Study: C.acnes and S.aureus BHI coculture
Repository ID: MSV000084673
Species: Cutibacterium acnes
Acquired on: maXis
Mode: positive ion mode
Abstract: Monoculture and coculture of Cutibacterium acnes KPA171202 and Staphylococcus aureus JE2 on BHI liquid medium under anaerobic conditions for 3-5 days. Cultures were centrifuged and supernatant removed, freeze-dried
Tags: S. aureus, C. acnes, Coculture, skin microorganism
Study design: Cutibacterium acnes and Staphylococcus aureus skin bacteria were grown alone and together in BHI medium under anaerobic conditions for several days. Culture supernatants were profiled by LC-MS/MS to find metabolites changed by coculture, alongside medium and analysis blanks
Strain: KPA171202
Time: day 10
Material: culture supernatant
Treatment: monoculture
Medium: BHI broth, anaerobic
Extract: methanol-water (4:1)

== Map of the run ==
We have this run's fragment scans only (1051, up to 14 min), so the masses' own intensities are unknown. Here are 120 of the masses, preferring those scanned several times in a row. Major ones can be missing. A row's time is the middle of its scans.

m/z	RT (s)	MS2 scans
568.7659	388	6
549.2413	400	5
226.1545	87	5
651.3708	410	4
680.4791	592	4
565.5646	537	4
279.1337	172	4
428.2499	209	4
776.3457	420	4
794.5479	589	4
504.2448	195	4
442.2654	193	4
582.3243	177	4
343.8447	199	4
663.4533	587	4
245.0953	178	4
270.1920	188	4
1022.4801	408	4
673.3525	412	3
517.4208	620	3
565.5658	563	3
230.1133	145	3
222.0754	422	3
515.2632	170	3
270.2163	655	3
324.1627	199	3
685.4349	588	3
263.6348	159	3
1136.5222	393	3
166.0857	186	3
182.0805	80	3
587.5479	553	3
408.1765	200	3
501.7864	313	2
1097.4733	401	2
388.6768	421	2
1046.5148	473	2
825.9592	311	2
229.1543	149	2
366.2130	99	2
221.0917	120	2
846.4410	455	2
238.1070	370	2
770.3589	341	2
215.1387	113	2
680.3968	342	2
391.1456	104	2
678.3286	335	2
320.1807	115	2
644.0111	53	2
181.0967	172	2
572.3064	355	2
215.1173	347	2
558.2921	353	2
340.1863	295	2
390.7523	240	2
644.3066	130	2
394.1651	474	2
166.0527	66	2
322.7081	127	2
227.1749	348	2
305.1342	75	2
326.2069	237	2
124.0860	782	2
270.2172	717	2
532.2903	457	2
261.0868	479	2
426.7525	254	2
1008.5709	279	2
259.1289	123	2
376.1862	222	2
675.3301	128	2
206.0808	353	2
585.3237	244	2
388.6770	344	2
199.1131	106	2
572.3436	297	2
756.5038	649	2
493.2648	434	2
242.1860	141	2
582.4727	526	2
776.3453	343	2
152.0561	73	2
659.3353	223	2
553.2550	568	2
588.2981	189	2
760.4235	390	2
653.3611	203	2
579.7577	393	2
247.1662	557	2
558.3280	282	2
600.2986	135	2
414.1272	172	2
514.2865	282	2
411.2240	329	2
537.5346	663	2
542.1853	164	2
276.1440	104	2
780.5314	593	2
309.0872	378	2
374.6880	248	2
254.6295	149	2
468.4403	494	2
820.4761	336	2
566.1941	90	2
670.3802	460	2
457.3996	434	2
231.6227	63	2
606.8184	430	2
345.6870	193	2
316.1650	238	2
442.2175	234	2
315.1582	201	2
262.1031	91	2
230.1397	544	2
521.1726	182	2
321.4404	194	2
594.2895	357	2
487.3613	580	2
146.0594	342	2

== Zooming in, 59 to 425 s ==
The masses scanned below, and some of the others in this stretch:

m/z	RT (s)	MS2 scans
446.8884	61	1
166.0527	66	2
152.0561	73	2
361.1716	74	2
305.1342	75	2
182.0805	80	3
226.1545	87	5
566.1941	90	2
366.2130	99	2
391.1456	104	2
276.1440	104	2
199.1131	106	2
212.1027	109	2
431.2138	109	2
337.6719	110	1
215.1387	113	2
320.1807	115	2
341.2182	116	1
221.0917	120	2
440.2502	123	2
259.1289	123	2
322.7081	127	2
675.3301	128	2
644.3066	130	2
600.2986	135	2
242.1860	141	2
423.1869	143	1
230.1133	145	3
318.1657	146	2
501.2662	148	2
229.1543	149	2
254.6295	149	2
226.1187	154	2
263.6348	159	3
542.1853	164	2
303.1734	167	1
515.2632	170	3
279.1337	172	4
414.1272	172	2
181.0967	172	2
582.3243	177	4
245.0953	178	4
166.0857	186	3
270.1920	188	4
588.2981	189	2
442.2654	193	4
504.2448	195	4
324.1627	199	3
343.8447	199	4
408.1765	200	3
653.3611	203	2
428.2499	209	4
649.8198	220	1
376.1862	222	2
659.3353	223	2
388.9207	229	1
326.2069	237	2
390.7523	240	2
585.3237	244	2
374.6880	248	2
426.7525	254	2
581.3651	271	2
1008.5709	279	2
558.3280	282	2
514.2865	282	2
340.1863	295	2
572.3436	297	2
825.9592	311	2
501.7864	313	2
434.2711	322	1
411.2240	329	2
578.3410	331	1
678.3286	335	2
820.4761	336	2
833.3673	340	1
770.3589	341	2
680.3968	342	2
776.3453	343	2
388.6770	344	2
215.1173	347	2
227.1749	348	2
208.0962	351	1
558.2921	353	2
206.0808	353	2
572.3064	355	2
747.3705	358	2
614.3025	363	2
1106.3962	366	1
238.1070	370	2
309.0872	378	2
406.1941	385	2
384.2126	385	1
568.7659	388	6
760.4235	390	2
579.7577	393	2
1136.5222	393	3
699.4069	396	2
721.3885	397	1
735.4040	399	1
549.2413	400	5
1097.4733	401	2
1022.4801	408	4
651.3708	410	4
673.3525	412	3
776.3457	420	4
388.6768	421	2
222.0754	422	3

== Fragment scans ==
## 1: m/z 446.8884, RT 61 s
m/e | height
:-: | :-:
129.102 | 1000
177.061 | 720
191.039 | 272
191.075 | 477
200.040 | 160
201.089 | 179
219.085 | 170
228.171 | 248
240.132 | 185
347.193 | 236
Low-mass fragments fit 129.102 C6H13N2O+.

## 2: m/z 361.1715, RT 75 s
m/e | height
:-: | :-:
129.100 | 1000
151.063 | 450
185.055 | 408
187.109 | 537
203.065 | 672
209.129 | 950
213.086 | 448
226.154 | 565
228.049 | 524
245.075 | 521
Likely formula C14H24N4O7 ([M+H]+, ion C14H25N4O7+). This scan alone may not settle the call.
Structure candidates for C14H24N4O7 [M+H]+, most likely first:
  0.42 Val-Asn-Glu, CC(C)C(N)C(=O)NC(CC(N)=O)C(=O)NC(CCC(=O)O)C(=O)O
  0.58 other
Peak assignments:
  245.075: C9H13N2O6+ loss of C5H12N2O
  228.049: C9H10NO6+ loss of C5H15N3O
  226.154: C11H20N3O2+ loss of C3H5NO5
  213.086: C9H13N2O4+ loss of C5H12N2O3
  203.065: C7H11N2O5+ loss of C7H14N2O2
  187.109: C11H13N3+•
  185.055: C7H9N2O4+ loss of C7H16N2O3
  151.063: C8H9NO2+•

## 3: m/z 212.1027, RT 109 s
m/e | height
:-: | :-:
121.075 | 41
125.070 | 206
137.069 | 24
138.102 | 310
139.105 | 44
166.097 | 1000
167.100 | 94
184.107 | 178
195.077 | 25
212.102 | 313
Likely formula C9H13N3O3 ([M+H]+, ion C9H14N3O3+). Class: Carboxylic acids and derivatives.
Peak assignments:
  212.102: C9H14N3O3+ precursor
  184.107: C8H14N3O2+ loss of CO
  166.097: C8H12N3O+ loss of CH2O2
  138.102: C7H12N3+ loss of C2H2O3
  125.070: C6H9N2O+ loss of C3H5NO2
  121.075: C7H9N2+ loss of C2H5NO3

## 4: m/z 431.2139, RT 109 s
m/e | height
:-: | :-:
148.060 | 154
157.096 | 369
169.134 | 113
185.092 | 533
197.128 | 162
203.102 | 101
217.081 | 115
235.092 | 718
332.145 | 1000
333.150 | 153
Likely formula C18H30N4O8 ([M+H]+, ion C18H31N4O8+). Class: Polypeptides.
Structure candidates for C18H30N4O8 [M+H]+, most likely first:
  0.21 CC(C)C(N)C(=O)N1CCCC1C(=O)NC(CO)C(=O)NC(CCC(=O)O)C(=O)O (in silico)
  0.79 other
Peak assignments:
  235.092: C8H15N2O6+ loss of C10H16N2O2
  217.081: C8H13N2O5+
  203.102: C8H15N2O4+
  197.128: C10H17N2O2+
  185.092: C8H13N2O3+
  157.096: C7H13N2O2+
  148.060: C5H10NO4+

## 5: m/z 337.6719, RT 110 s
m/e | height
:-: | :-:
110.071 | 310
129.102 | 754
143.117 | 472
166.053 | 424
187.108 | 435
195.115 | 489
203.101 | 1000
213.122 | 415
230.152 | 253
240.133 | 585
Low-mass fragments fit 129.102 C6H13N2O+.

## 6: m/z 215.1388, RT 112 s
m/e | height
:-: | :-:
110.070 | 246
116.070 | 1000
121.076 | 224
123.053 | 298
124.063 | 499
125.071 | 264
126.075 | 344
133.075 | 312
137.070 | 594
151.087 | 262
Likely formula C10H18N2O3 ([M+H]+, ion C10H19N2O3+). Class: Carboxylic acids and derivatives.
Peak assignments:
  151.087: C8H11N2O+
  137.070: C7H9N2O+
  133.075: C8H9N2+
  125.071: C6H9N2O+ loss of C4H10O2
  124.063: C6H8N2O+•
  121.076: C7H9N2+
  116.070: C5H10NO2+ loss of C5H9NO

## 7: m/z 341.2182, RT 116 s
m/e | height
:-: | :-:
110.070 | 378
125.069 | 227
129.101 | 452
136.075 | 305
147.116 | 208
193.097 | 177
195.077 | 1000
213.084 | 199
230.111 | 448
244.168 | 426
Low-mass fragments fit 147.116 C11H15+, 129.101 C6H13N2O+, 110.070 C5H8N3+. Often a marker: 110.070 (histidine immonium); isomers are possible.

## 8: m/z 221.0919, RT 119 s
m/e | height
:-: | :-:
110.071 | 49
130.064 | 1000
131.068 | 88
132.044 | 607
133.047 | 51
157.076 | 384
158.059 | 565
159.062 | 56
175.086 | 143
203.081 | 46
Likely formula C11H12N2O3 ([M+H]+, ion C11H13N2O3+). Class: Indoles and derivatives.
Structure candidates for C11H12N2O3 [M+H]+, most likely first:
  0.39 Oxindolylalanine, NC(CC1C(=O)Nc2ccccc21)C(=O)O
  0.05 2-amino-3-(3-hydroxyindol-3-yl)propanoic acid, NC(CC1(O)C=Nc2ccccc21)C(=O)O
  0.04 2-(3-amino-2-oxo-3,4-dihydro-1H-quinolin-4-yl)acetic acid, NC1C(=O)Nc2ccccc2C1CC(=O)O
  0.03 NC1CC2(O)C(O)c3ccccc3N2C1=O (in silico)
  0.49 other
Peak assignments:
  203.081: C11H11N2O2+ loss of H2O
  175.086: C10H11N2O+ loss of CH2O2
  158.059: C10H8NO+ loss of CH5NO2
  157.076: C10H9N2+ loss of CH2O2 + H2O
  132.044: C8H6NO+ loss of C3H7NO2
  130.064: C9H8N+ loss of C2H5NO3

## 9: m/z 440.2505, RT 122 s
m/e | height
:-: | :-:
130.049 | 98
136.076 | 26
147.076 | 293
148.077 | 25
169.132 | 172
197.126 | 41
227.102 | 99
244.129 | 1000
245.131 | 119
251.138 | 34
Likely formula C20H33N5O6 ([M+H]+, ion C20H34N5O6+). Class: Polypeptides.
Structure candidates for C20H33N5O6 [M+H]+, most likely first:
  0.24 CC(C)C(NC(=O)C1CCCN1)C(=O)N1CCCC1C(=O)NC(CCC(N)=O)C(=O)O (in silico)
  0.76 other
Peak assignments:
  244.129: C10H18N3O4+ loss of C10H16N2O2
  227.102: C10H15N2O4+
  169.132: C9H17N2O+
  147.076: C5H11N2O3+
  130.049: C5H8NO3+

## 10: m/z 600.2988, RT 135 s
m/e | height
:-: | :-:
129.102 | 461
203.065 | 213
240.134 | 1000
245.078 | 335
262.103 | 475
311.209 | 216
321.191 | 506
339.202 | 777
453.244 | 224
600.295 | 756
Likely formula C25H41N7O10 ([M+H]+, ion C25H42N7O10+). Class: Peptidomimetics.
Structure candidates for C25H41N7O10 [M+H]+, most likely first:
  0.15 CC(C)C(NC(=O)C(CCCCN)NC(=O)C1CCC(=O)N1)C(=O)NC(CC(N)=O)C(=O)NC(CCC(=O)O)C(=O)O (in silico)
  0.85 other
Peak assignments:
  600.295: C25H42N7O10+ precursor
  339.202: C16H27N4O4+
  321.191: C16H25N4O3+
  245.078: C10H9N6O2+
  240.134: C11H18N3O3+
  203.065: C7H11N2O5+
  129.102: C6H13N2O+

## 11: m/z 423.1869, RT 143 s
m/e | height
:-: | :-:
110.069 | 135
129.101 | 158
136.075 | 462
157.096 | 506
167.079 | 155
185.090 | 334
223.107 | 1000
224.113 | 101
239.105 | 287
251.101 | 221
Ion formula probably C19H27N4O7+.
Peak assignments:
  251.101: C12H15N2O4+ loss of C7H12N2O3
  223.107: C11H15N2O3+
  157.096: C7H13N2O2+
  136.075: C8H10NO+
  129.101: C6H13N2O+

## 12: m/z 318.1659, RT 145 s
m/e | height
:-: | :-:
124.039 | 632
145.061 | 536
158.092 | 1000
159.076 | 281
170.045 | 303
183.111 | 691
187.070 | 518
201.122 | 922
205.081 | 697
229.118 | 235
Likely formula C13H23N3O6 ([M+H]+, ion C13H24N3O6+).
Structure candidates for C13H23N3O6 [M+H]+, most likely first:
  0.06 Leu-Asp-Ala, CC(C)CC(N)C(=O)NC(CC(=O)O)C(=O)NC(C)C(=O)O
  0.04 Ile-Asp-Ala, CCC(C)C(N)C(=O)NC(CC(=O)O)C(=O)NC(C)C(=O)O
  0.90 other
Peak assignments:
  229.118: C10H17N2O4+ loss of C3H7NO2
  205.081: C7H13N2O5+ loss of C6H11NO
  201.122: C9H17N2O3+ loss of C4H7NO3
  187.070: C7H11N2O4+ loss of C6H13NO2
  183.111: C9H15N2O2+ loss of C4H9NO4
  170.045: C7H8NO4+ loss of C6H16N2O2
  159.076: C6H11N2O3+ loss of C7H13NO3
  158.092: C6H12N3O2+ loss of C7H12O4
  124.039: C6H6NO2+ loss of C7H18N2O4

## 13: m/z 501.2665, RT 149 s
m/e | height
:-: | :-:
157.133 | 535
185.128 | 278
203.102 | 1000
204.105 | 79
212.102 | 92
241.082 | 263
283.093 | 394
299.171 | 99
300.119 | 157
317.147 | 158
Likely formula C21H36N6O8 ([M+H]+, ion C21H37N6O8+). Class: Polypeptides.
Structure candidates for C21H36N6O8 [M+H]+, most likely first:
  0.07 CC(C)CC(NC(=O)C(C)N)C(=O)NC(CC(N)=O)C(=O)N1CCCC1C(=O)NC(CO)C(=O)O (in silico)
  0.04 CCC(C)C(NC(=O)C(C)N)C(=O)NC(CC(N)=O)C(=O)N1CCCC1C(=O)NC(CO)C(=O)O (in silico)
  0.89 other
Peak assignments:
  317.147: C14H23NO7+•
  212.102: C9H14N3O3+
  185.128: C9H17N2O2+
  157.133: C8H17N2O+

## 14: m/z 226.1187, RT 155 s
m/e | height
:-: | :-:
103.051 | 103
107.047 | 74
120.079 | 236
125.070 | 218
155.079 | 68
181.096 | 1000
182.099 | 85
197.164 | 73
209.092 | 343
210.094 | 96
Ion formula probably C10H16N3O3+.
Peak assignments:
  209.092: C10H13N2O3+ loss of NH3
  181.096: C9H13N2O2+ loss of CH3NO
  125.070: C6H9N2O+ loss of C4H7NO2
  120.079: C8H10N+ loss of C2H6N2O3

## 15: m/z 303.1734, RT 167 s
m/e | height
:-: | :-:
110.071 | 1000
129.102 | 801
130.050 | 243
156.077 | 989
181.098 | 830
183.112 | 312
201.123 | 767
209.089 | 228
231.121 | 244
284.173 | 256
Low-mass fragments fit 129.102 C6H13N2O+.

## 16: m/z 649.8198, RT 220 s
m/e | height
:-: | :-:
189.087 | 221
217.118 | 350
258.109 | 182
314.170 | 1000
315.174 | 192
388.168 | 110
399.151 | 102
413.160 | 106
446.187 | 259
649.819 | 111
Unassigned.

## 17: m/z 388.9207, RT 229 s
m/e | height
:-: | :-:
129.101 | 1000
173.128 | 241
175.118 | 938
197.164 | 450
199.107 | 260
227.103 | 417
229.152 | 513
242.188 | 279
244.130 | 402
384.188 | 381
No confident match or formula.

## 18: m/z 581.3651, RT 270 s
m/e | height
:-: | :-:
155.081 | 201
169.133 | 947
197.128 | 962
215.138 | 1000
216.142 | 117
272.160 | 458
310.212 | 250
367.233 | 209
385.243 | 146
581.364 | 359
[M+H]+ of C28H48N6O7; a weak lead is CC(C)CC(NC(=O)C(NC(=O)C1CCCN1)C(C)C)C(=O)NCC(=O)N1CCCC1C(=O)NC(C(=O)O)C(C)C or something close to it. Class: Polypeptides.
Structure candidates for C28H48N6O7 [M+H]+, most likely first:
  0.20 CC(C)CC(NC(=O)C(NC(=O)C1CCCN1)C(C)C)C(=O)NCC(=O)N1CCCC1C(=O)NC(C(=O)O)C(C)C
  0.80 other
Peak assignments:
  581.364: C28H49N6O7+ precursor
  385.243: C18H33N4O5+ loss of C10H16N2O2
  367.233: C18H31N4O4+
  310.212: C16H28N3O3+
  272.160: C12H22N3O4+
  215.138: C10H19N2O3+
  197.128: C10H17N2O2+
  169.133: C9H17N2O+
  155.081: C7H11N2O2+

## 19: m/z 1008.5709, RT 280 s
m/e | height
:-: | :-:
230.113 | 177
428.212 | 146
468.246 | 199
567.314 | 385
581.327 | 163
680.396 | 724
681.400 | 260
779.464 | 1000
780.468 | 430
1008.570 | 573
[M+H]+ of C46H77N11O14; a weak lead is CCC(C)C(NC(=O)C(CCC(=O)O)NC(=O)C(CC(C)C)NC(=O)C(CCC(N)=O)NC(=O)C1CCCN1C(=O)C(N)C(C)C)C(=O)NC(C(=O)N1CCCC1C(=O)NC(CC(N)=O)C(=O)O)C(C)C or something close to it.

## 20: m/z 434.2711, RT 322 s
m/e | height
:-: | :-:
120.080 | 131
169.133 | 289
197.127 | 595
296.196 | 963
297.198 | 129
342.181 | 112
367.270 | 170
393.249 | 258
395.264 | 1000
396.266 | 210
Low-mass fragments fit 169.133 C9H17N2O+, 120.080 C8H10N+.

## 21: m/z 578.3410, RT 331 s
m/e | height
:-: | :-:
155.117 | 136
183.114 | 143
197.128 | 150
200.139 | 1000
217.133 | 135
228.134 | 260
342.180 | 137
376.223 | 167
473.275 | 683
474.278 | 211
Unassigned.

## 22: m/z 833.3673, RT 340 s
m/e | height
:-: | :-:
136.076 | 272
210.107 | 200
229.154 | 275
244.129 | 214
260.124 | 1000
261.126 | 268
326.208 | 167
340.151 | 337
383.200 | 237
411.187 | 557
Low-mass fragments fit 136.076 C8H10NO+. Often a marker: 136.076 (tyrosine immonium); isomers are possible.

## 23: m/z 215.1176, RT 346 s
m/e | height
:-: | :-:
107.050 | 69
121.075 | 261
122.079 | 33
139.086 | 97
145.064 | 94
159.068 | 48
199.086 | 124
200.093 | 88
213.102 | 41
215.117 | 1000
Likely formula C13H14N2O ([M+H]+, ion C13H15N2O+).
Peak assignments:
  215.117: C13H15N2O+ precursor
  200.093: C12H12N2O+•
  199.086: C12H11N2O+ loss of CH4
  159.068: C10H9NO+•
  145.064: C10H9O+ loss of C3H6N2
  139.086: C7H11N2O+ loss of C6H4
  121.075: C7H9N2+ loss of C6H6O

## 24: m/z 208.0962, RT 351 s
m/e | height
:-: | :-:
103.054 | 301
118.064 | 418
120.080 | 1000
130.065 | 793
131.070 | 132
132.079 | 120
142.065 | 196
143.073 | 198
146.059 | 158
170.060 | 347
Likely formula C11H13NO3 ([M+H]+, ion C11H14NO3+).
Peak assignments:
  146.059: C9H8NO+ loss of C2H6O2
  143.073: C10H9N+•
  142.065: C10H8N+
  130.065: C9H8N+ loss of C2H6O3
  120.080: C8H10N+ loss of C3H4O3
  118.064: C8H8N+ loss of C3H6O3
  103.054: C8H7+ loss of C3H7NO3

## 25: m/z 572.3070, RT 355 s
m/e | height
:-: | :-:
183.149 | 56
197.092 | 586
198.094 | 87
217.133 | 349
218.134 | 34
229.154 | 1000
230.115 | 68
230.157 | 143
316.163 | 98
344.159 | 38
Likely formula C29H41N5O7 ([M+H]+, ion C29H42N5O7+).
Peak assignments:
  316.163: C17H22N3O3+
  229.154: C11H21N2O3+
  217.133: C13H17N2O+
  197.092: C9H13N2O3+
  183.149: C10H19N2O+

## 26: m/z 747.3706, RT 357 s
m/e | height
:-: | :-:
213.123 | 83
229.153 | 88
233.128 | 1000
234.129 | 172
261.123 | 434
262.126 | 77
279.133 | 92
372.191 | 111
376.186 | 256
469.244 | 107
Likely formula C39H50N6O9 ([M+H]+, ion C39H51N6O9+). Class: Polypeptides.
Peak assignments:
  376.186: C19H26N3O5+
  372.191: C20H26N3O4+
  279.133: C14H19N2O4+
  261.123: C14H17N2O3+
  233.128: C13H17N2O2+
  229.153: C11H21N2O3+
  213.123: C10H17N2O3+

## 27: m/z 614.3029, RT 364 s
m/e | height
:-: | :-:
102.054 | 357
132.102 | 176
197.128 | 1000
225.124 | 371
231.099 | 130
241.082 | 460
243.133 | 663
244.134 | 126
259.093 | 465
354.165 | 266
The ion is C27H44N5O11+.
Peak assignments:
  354.165: C16H24N3O6+
  243.133: C11H19N2O4+
  241.082: C10H13N2O5+
  231.099: C12H13N3O2+•
  197.128: C10H17N2O2+
  132.102: C6H14NO2+
  102.054: C4H8NO2+

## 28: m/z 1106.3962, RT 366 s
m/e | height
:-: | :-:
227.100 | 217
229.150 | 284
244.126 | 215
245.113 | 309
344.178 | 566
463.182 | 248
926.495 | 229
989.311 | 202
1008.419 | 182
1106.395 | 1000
Neutral losses: H3PO4 to 1008.419.

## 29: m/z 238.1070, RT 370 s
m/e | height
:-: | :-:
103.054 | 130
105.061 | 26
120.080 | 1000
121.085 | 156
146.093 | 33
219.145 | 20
C12H15NO4, seen as [M+H]+; assigned to N-lactoyl-phenylalanine, CC(O)C(=O)NC(Cc1ccccc1)C(=O)O. Class: Carboxylic acids and derivatives.
Structure candidates for C12H15NO4 [M+H]+, most likely first:
  0.91 N-lactoyl-phenylalanine, CC(O)C(=O)NC(Cc1ccccc1)C(=O)O
  0.09 other
Peak assignments:
  120.080: C8H10N+ phenylalanine immonium
  103.054: C8H7+ loss of C4H9NO4

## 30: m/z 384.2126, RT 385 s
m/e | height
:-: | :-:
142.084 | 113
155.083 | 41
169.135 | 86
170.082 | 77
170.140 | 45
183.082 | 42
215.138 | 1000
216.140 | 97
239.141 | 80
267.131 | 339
Likely formula C18H29N3O6 ([M+H]+, ion C18H30N3O6+).
Peak assignments:
  239.141: C17H19O+
  215.138: C10H19N2O3+ loss of C8H11NO3

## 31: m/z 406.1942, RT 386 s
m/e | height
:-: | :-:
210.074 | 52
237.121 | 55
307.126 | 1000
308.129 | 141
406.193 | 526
Appears at about the same time as scan 30, and the two masses fit one molecule, C18H29N3O6, as [M+H]+ there and [M+Na]+ here. So this ion is probably C18H29N3NaO6+.
Peak assignments:
  406.193: C18H29N3NaO6+ precursor
  237.121: C12H17N2O3+ loss of C6H12NNaO3

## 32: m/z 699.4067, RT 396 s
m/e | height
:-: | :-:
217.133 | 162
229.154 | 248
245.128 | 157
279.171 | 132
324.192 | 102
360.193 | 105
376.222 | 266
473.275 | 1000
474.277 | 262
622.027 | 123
Likely formula C36H54N6O8 ([M+H]+, ion C36H55N6O8+). Class: Polypeptides.
Peak assignments:
  376.222: C20H30N3O4+
  279.171: C18H21N3+•
  245.128: C14H17N2O2+
  229.154: C11H21N2O3+
  217.133: C13H17N2O+

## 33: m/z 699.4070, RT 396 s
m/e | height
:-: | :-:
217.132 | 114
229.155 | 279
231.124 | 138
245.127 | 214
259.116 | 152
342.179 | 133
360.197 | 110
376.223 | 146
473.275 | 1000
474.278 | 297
Likely formula C36H54N6O8 ([M+H]+, ion C36H55N6O8+). Class: Polypeptides.
Peak assignments:
  473.275: C25H37N4O5+
  360.197: C15H28N4O6+•
  259.116: C12H19O6+
  245.127: C14H17N2O2+
  231.124: C14H17NO2+•
  229.155: C11H21N2O3+
  217.132: C13H17N2O+

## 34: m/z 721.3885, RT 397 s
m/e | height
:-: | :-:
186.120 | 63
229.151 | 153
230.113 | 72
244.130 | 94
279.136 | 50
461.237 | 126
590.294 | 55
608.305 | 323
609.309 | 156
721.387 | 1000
Elutes with scan 32, and the two masses fit one molecule, C36H54N6O8, as [M+H]+ there and [M+Na]+ here. The ion is then C36H54N6NaO8+.
Peak assignments:
  721.387: C36H54N6NaO8+ precursor
  279.136: C19H19O2+
  244.130: C13H19NNaO2+
  229.151: C9H22N2NaO3+
  186.120: C6H17N3NaO2+

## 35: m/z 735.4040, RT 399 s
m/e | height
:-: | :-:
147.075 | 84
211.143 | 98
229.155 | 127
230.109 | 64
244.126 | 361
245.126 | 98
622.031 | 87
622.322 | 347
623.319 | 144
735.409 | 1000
Low-mass fragments fit 147.075 C5H11N2O3+.

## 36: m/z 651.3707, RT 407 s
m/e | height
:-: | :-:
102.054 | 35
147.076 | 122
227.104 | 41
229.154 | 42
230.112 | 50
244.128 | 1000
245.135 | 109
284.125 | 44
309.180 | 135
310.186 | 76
The ion is C31H51N6O9+.
Peak assignments:
  245.135: C8H17N6O3+
  244.128: C10H18N3O4+
  230.112: C9H16N3O4+
  229.154: C11H21N2O3+
  147.076: C5H11N2O3+

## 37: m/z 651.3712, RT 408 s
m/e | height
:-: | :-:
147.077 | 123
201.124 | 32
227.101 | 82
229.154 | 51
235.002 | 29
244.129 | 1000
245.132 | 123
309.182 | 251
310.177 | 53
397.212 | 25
The ion is C31H51N6O9+.
Peak assignments:
  309.182: C17H21N6+
  244.129: C10H18N3O4+
  229.154: C11H21N2O3+
  227.101: C10H15N2O4+

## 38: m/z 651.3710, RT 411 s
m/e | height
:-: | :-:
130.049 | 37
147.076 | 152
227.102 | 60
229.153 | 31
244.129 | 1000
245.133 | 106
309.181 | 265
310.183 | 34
The ion is C31H51N6O9+.
Peak assignments:
  244.129: C10H18N3O4+
  147.076: C5H11N2O3+

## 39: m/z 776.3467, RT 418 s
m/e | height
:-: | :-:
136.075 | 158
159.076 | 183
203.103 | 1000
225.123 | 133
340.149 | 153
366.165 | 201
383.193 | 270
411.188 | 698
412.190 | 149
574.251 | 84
Likely formula C35H49N7O13 ([M+H]+, ion C35H50N7O13+). Class: Polypeptides.
Structure candidates for C35H49N7O13 [M+H]+, most likely first:
  0.10 CC(C)CC(NC(=O)C1CCC(=O)N1)C(=O)NC(CC(=O)O)C(=O)NC(C)C(=O)NC(Cc1ccc(O)cc1)C(=O)N1CCCC1C(=O)NC(CO)C(=O)O (in silico)
  0.90 other
Peak assignments:
  574.251: C32H36N3O7+
  225.123: C11H17N2O3+
  159.076: C6H11N2O3+
  136.075: C8H10NO+

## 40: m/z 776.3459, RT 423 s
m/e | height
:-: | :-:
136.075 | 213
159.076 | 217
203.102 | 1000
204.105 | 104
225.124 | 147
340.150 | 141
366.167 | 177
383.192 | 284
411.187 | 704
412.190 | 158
Likely formula C35H49N7O13 ([M+H]+, ion C35H50N7O13+). Class: Polypeptides.
Structure candidates for C35H49N7O13 [M+H]+, most likely first:
  0.10 CC(C)CC(NC(=O)C1CCC(=O)N1)C(=O)NC(CC(=O)O)C(=O)NC(C)C(=O)NC(Cc1ccc(O)cc1)C(=O)N1CCCC1C(=O)NC(CO)C(=O)O (in silico)
  0.90 other
Peak assignments:
  383.192: C17H27N4O6+
  159.076: C6H11N2O3+
  136.075: C8H10NO+

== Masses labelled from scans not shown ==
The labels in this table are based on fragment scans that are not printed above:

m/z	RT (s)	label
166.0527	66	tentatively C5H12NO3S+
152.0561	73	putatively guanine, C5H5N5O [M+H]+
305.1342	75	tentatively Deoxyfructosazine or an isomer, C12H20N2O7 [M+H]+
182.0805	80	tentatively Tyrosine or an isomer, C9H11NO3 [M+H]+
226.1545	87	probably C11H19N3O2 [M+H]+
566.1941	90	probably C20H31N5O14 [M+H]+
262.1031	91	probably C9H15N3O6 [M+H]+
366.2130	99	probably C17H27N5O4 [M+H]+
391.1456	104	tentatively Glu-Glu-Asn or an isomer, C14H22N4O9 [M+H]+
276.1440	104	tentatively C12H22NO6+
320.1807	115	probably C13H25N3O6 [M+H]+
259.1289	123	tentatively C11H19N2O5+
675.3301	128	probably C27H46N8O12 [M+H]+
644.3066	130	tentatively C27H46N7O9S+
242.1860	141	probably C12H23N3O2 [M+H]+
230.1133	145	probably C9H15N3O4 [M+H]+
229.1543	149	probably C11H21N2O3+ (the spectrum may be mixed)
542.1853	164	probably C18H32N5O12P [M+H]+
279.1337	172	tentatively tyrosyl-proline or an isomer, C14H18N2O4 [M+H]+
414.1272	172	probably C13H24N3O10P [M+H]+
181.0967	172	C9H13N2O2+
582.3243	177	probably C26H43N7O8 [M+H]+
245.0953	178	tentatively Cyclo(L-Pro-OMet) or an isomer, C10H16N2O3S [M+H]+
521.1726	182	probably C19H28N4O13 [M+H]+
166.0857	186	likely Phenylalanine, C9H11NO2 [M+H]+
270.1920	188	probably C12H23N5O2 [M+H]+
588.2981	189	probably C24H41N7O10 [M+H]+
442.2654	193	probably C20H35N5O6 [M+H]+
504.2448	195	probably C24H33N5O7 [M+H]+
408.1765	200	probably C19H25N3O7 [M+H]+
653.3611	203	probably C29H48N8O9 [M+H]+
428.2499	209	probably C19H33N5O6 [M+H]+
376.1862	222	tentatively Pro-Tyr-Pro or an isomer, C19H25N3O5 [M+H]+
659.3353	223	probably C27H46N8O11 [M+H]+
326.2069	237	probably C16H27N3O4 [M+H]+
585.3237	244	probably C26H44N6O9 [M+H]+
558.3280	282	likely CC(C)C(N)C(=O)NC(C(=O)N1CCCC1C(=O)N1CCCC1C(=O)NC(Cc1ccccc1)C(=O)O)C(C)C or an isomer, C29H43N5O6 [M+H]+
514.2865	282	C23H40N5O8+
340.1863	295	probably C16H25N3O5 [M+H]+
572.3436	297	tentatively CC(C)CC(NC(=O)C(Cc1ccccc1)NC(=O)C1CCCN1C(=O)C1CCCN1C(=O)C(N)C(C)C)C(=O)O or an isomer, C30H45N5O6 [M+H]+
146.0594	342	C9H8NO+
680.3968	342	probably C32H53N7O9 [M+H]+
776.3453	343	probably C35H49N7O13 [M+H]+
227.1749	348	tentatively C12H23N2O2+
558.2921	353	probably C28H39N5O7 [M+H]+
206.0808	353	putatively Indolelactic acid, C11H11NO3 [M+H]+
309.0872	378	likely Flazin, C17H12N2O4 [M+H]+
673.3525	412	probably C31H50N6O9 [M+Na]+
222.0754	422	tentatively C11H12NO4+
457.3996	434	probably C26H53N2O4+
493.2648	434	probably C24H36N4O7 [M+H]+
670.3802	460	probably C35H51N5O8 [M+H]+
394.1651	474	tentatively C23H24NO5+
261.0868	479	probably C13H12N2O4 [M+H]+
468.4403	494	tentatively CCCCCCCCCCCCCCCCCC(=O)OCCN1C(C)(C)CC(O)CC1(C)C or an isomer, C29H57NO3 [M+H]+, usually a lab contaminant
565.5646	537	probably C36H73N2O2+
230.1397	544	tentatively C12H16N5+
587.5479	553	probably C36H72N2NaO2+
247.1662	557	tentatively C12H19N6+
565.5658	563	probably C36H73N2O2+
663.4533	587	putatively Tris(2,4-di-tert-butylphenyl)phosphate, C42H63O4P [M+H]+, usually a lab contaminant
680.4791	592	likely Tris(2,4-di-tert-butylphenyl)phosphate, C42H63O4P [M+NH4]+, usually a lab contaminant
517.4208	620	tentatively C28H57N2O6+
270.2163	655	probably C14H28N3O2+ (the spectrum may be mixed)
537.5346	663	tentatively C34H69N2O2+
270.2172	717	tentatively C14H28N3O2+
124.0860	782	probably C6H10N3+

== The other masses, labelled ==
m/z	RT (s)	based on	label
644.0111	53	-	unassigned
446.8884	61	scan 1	unassigned
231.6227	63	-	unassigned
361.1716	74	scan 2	probably C14H24N4O7 [M+H]+
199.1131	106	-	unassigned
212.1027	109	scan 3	probably C9H13N3O3 [M+H]+
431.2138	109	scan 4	probably C18H30N4O8 [M+H]+
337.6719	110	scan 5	unassigned
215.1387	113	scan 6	probably C10H18N2O3 [M+H]+
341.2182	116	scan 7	unassigned
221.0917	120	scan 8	probably C11H12N2O3 [M+H]+
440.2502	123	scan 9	probably C20H33N5O6 [M+H]+
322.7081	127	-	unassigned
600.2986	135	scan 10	probably C25H41N7O10 [M+H]+
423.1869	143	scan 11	tentatively C19H27N4O7+
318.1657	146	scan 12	probably C13H23N3O6 [M+H]+
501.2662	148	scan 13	probably C21H36N6O8 [M+H]+
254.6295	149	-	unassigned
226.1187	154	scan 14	tentatively C10H16N3O3+
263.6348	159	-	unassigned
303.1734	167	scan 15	unassigned
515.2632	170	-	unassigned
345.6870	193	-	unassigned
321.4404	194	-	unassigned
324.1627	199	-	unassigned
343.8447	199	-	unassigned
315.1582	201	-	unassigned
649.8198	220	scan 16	unassigned
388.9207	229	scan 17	unassigned
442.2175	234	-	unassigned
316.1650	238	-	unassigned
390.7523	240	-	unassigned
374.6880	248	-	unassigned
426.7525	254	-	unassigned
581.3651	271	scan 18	tentatively CC(C)CC(NC(=O)C(NC(=O)C1CCCN1)C(C)C)C(=O)NCC(=O)N1CCCC1C(=O)NC(C(=O)O)C(C)C or an isomer, C28H48N6O7 [M+H]+
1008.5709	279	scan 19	tentatively CCC(C)C(NC(=O)C(CCC(=O)O)NC(=O)C(CC(C)C)NC(=O)C(CCC(N)=O)NC(=O)C1CCCN1C(=O)C(N)C(C)C)C(=O)NC(C(=O)N1CCCC1C(=O)NC(CC(N)=O)C(=O)O)C(C)C or an isomer, C46H77N11O14 [M+H]+
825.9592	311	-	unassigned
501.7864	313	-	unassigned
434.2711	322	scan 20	unassigned
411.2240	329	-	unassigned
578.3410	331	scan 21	unassigned
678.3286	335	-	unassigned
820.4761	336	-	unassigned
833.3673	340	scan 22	unassigned
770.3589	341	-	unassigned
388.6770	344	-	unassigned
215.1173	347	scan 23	probably C13H14N2O [M+H]+
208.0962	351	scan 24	probably C11H13NO3 [M+H]+
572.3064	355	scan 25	probably C29H41N5O7 [M+H]+
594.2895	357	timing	probably [M+Na]+ of the molecule that gives 572.3064 (C29H41N5O7)
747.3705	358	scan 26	probably C39H50N6O9 [M+H]+
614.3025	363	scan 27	C27H44N5O11+
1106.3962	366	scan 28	unassigned
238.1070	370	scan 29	N-lactoyl-phenylalanine, C12H15NO4 [M+H]+
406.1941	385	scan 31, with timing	probably [M+Na]+ of the molecule that gives 384.2126 (C18H29N3O6)
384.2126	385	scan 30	probably C18H29N3O6 [M+H]+
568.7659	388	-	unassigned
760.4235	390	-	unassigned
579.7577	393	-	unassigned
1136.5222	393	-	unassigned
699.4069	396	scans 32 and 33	probably C36H54N6O8 [M+H]+
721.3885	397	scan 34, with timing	probably [M+Na]+ of the molecule that gives 699.4069 (C36H54N6O8)
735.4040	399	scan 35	unassigned
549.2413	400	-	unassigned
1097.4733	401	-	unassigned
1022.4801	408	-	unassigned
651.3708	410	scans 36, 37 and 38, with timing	probably [M+H]+ of the molecule that gives 673.3525 (C31H50N6O9)
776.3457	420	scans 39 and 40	probably C35H49N7O13 [M+H]+
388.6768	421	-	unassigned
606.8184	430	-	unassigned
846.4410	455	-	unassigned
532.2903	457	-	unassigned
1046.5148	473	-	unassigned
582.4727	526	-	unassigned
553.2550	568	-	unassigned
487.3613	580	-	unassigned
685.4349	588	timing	probably [M+Na]+ of the molecule that gives 663.4533 (putatively Tris(2,4-di-tert-butylphenyl)phosphate), usually a lab contaminant
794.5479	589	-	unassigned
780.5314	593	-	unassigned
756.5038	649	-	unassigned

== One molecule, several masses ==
- At 355 s, 2 masses probably come from one molecule, C29H41N5O7: 572.3064 [M+H]+ and 594.2895 [M+Na]+.
- At 385 s, 2 masses probably come from one molecule, C18H29N3O6: 384.2126 [M+H]+ and 406.1941 [M+Na]+.
- At 396 s, 2 masses probably come from one molecule, C36H54N6O8: 699.4069 [M+H]+ and 721.3885 [M+Na]+.
- At 412 s, 2 masses probably come from one molecule, C31H50N6O9: 673.3525 [M+Na]+ and 651.3708 [M+H]+.
- At 587 s, 2 masses probably come from one molecule, putatively Tris(2,4-di-tert-butylphenyl)phosphate (C42H63O4P), usually a lab contaminant: 663.4533 [M+H]+ and 685.4349 [M+Na]+.